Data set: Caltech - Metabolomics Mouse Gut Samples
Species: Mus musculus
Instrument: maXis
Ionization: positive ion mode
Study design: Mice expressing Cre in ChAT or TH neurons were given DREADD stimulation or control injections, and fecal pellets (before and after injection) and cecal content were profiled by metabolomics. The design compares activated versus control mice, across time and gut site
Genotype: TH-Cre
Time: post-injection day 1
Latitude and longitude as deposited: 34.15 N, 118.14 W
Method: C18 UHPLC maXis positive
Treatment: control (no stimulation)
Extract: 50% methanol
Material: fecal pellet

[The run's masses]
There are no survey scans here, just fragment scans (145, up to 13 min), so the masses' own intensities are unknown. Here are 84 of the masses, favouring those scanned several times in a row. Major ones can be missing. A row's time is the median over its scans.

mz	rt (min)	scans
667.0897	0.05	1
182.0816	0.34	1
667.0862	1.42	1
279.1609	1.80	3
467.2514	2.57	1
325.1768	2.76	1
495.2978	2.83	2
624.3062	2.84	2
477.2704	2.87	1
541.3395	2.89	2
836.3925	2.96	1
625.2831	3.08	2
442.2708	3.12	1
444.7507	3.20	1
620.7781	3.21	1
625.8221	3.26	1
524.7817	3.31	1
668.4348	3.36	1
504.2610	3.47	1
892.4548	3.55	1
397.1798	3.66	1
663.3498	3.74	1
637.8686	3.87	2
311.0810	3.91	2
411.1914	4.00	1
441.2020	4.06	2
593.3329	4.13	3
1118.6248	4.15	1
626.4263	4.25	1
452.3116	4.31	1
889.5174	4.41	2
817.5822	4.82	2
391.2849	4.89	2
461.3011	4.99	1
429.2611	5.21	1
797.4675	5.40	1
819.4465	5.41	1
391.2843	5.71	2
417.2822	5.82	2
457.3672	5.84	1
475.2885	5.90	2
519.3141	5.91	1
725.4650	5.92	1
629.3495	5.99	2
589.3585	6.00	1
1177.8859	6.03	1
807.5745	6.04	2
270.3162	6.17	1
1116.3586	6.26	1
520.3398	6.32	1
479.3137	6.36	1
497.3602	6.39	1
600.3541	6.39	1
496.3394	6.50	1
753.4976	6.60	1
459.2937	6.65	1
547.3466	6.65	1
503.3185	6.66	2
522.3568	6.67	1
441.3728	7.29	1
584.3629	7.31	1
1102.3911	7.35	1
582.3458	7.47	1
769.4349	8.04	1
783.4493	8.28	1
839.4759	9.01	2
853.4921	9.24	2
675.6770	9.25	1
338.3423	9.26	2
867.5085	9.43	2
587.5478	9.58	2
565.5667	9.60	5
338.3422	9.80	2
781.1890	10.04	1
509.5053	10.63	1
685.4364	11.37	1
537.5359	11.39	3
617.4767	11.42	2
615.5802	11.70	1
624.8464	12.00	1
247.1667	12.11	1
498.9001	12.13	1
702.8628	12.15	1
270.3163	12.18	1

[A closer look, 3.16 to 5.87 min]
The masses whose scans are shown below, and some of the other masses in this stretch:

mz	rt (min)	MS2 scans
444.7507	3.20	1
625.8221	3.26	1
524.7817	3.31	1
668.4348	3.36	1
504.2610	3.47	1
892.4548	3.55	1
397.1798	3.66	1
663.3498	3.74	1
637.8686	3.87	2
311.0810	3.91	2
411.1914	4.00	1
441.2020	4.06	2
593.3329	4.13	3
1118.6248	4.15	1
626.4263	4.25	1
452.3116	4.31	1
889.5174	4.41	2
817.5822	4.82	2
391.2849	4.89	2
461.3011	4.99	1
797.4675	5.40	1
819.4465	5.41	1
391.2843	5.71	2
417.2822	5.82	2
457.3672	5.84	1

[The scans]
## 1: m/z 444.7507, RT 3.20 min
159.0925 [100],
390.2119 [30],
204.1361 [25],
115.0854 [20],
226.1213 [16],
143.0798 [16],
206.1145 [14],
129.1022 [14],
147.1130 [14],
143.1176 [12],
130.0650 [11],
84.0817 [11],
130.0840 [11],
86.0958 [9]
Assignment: By mass alone: 147.1130 C6H15N2O2+, 130.0650 C9H8N+, 129.1022 C6H13N2O+, 86.0958 C5H12N+.

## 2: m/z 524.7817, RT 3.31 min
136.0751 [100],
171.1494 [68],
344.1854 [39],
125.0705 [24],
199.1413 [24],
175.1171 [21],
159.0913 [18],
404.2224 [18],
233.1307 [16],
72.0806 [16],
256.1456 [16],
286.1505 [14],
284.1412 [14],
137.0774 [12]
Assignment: By mass alone: 171.1494 C9H19N2O+, 159.0913 C10H11N2+, 72.0806 C4H10N+.

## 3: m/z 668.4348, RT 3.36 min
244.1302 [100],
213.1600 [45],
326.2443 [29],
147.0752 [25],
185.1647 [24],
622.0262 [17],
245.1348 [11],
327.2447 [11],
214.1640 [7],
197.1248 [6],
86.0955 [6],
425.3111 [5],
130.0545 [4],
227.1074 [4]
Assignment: C32H58N7O8+; most likely C32H57N7O8 as [M+H]+. No structure assigned. (p = 0.90).
Fragment ions: 86.0955 C5H12N+ | 185.1647 C10H21N2O+ | 197.1248 C5H17N4O4+ | 213.1600 C11H21N2O2+ | 326.2443 C17H32N3O3+

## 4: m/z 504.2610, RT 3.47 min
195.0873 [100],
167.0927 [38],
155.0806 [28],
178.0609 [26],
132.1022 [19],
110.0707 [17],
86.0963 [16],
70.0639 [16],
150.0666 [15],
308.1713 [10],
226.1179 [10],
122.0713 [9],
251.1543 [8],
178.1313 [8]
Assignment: By mass alone: 167.0927 C7H11N4O+, 132.1022 C6H14NO2+, 122.0713 C6H8N3+, 110.0707 C5H8N3+, 86.0963 C5H12N+.

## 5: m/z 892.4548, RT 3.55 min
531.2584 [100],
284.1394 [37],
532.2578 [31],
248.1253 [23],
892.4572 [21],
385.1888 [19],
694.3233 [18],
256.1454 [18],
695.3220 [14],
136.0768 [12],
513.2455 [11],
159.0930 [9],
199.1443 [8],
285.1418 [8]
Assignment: [M+H]+ of C44H61N9O11; probably CC(C)C(N)C(=O)NC(C(=O)NC(Cc1ccc(O)cc1)C(=O)N1CCCC1C(=O)NC(Cc1c[nH]c2ccccc12)C(=O)NC(C(=O)NC(CCC(N)=O)C(=O)O)C(C)O)C(C)C or a near isomer. (p = 0.76). Likely class: Polypeptides.
Fragment ions: 199.1443 C10H19N2O2+ | 256.1454 C15H18N3O+ | 284.1394 C16H18N3O2+ | 694.3233 C38H48NO11+ | 892.4572 C44H62N9O11+ (precursor)

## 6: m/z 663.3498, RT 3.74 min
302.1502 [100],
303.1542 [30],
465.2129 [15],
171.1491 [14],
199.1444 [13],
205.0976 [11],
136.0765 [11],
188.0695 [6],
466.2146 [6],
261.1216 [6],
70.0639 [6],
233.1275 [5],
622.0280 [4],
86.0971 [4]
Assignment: [M+H]+ of C35H46N6O7; probably Tynorphin, CC(C)C(N)C(=O)NC(C(=O)NC(Cc1ccc(O)cc1)C(=O)N1CCCC1C(=O)NC(Cc1c[nH]c2ccccc12)C(=O)O)C(C)C or a near isomer. (p = 0.75). Likely class: Polypeptides.
Fragment ions: 86.0971 C5H12N+ | 136.0765 C8H10NO+ | 171.1491 C9H19N2O+ | 199.1444 C10H19N2O2+ | 205.0976 C11H13N2O2+ | 233.1275 C13H17N2O2+ | 302.1502 C16H20N3O3+ | 465.2129 C25H29N4O5+

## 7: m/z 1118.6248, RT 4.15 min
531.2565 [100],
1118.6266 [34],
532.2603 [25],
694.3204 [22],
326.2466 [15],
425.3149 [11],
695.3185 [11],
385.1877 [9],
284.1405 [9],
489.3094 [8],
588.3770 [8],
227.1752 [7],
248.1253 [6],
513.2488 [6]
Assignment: Ion formula probably C56H84N11O13+. Some main peaks are unassigned, so the spectrum may be mixed.

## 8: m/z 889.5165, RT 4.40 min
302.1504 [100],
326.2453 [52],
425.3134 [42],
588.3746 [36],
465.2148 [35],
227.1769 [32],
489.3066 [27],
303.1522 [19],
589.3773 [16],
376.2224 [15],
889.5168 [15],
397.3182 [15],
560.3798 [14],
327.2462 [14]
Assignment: [M+H]+ of C47H68N8O9; a weak lead is CC(C)CC(N)C(=O)NC(CC(C)C)C(=O)NC(C(=O)NC(C(=O)NC(Cc1ccc(O)cc1)C(=O)N1CCCC1C(=O)NC(Cc1c[nH]c2ccccc12)C(=O)O)C(C)C)C(C)C or something close to it. (p = 0.67). Likely class: Polypeptides.
Fragment ions: 302.1504 C16H20N3O3+ | 376.2224 C20H30N3O4+ | 397.3182 C21H41N4O3+ | 588.3746 C31H50N5O6+ | 889.5168 C47H69N8O9+ (precursor)

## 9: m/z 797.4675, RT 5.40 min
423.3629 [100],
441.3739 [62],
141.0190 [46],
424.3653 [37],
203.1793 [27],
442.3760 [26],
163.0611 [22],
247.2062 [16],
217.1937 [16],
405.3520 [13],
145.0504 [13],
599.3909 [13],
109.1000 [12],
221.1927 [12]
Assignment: [M+H]+ of C42H68O14; a weak lead is Soyasaponin III, CC1(C)CC(O)C2(C)CCC3(C)C(=CCC4C5(C)CCC(OC6OC(C(=O)O)C(O)C(O)C6OC6OC(CO)C(O)C(O)C6O)C(C)(CO)C5CCC43C)C2C1 or something close to it. (p = 0.68). Likely class: Prenol lipids.
Fragment ions: 141.0190 C6H5O4+ | 145.0504 C6H9O4+ | 203.1793 C15H23+ | 247.2062 C17H27O+ | 405.3520 C30H45+ | 423.3629 C30H47O+ | 441.3739 C30H49O2+

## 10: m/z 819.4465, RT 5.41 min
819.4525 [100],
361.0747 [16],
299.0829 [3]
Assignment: Comes out with scan 9, and together they fit one molecule, C42H68O14, as [M+H]+ there and [M+Na]+ here. [M+Na]+ of C42H68O14; a weak lead is Soyasaponin III, CC1(C)CC(O)C2(C)CCC3(C)C(=CCC4C5(C)CCC(OC6OC(C(=O)O)C(O)C(O)C6OC6OC(CO)C(O)C(O)C6O)C(C)(CO)C5CCC43C)C2C1 or something close to it. A better scan would help confirm this. (p = 0.51).
Structure candidates for C42H68O14 [M+Na]+, most likely first: Soyasaponin III, CC1(C)CC(O)C2(C)CCC3(C)C(=CCC4C5(C)CCC(OC6OC(C(=O)O)C(O)C(O)C6OC6OC(CO)C(O)C(O)C6O)C(C)(CO)C5CCC43C)C2C1, p=34% | CC1(C)CCC2(CO)C(O)CC3(C)C(=CCC4C5(C)CCC(OC6OC(C(=O)O)C(O)C(O)C6OC6OC(CO)C(O)C(O)C6O)C(C)(C)C5CCC43C)C2C1, p=8% | CC1(C)CC2C3=CCC4C5(C)CCC(OC6OC(C(=O)O)C(O)C(O)C6OC6OC(CO)C(O)C(O)C6O)C(C)(CO)C5CCC4(C)C3(C)CCC2(C)CC1O, p=6% | CC1(C)CCC2(C(=O)O)CCC3(C)C(CCC4C5(C)CCCC(C)(OC6OC(C(=O)O)C(O)C(O)C6OC6OC(CO)C(O)C(O)C6O)C5CCC43C)C2(C)C1, p=3% | none of these, p=49%
Fragment ions: 361.0747 C12H18NaO11+ | 819.4525 C42H68NaO14+ (precursor)

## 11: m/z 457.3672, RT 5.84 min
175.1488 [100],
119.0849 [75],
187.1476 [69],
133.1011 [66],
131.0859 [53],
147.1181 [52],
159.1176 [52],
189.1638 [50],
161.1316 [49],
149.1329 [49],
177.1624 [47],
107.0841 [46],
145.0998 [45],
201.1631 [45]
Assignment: C30H49O3+; most likely C30H48O3 as [M+H]+. No structure assigned. (p = 0.72). Likely class: Prenol lipids.
Fragment ions: 119.0849 C9H11+ | 131.0859 C10H11+ | 133.1011 C10H13+ | 149.1329 C11H17+ | 159.1176 C12H15+ | 161.1316 C12H17+ | 175.1488 C13H19+ | 187.1476 C14H19+ | 189.1638 C14H21+ | 201.1631 C15H21+

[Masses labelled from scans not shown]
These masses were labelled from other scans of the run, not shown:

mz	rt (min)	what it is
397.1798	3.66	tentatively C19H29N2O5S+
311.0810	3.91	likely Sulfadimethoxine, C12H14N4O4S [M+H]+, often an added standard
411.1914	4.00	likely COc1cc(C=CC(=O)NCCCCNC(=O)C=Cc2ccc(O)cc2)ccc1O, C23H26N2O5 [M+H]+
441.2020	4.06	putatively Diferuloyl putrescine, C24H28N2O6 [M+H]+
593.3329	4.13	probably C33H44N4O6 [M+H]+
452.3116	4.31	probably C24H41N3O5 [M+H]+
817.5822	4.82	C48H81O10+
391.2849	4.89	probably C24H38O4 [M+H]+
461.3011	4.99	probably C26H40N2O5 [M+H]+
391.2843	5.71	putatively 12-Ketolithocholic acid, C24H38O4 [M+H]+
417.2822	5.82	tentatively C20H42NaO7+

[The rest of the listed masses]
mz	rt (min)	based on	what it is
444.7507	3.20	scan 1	unknown
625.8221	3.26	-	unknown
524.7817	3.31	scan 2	unknown
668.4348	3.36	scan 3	probably C32H57N7O8 [M+H]+
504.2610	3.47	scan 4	unknown
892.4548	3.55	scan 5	likely CC(C)C(N)C(=O)NC(C(=O)NC(Cc1ccc(O)cc1)C(=O)N1CCCC1C(=O)NC(Cc1c[nH]c2ccccc12)C(=O)NC(C(=O)NC(CCC(N)=O)C(=O)O)C(C)O)C(C)C or an isomer, C44H61N9O11 [M+H]+
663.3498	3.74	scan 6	likely Tynorphin or an isomer, C35H46N6O7 [M+H]+
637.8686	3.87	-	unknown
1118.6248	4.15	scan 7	tentatively C56H84N11O13+ (the spectrum may be mixed)
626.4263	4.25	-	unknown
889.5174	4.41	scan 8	tentatively CC(C)CC(N)C(=O)NC(CC(C)C)C(=O)NC(C(=O)NC(C(=O)NC(Cc1ccc(O)cc1)C(=O)N1CCCC1C(=O)NC(Cc1c[nH]c2ccccc12)C(=O)O)C(C)C)C(C)C or an isomer, C47H68N8O9 [M+H]+
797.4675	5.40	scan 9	tentatively Soyasaponin III or an isomer, C42H68O14 [M+H]+
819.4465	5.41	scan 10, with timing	probably [M+Na]+ of the molecule that gives 797.4675 (tentatively Soyasaponin III or an isomer)
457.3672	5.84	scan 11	probably C30H48O3 [M+H]+

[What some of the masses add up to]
- At 5.40 min, 2 masses probably come from one molecule, tentatively Soyasaponin III or an isomer (C42H68O14): 797.4675 [M+H]+ and 819.4465 [M+Na]+.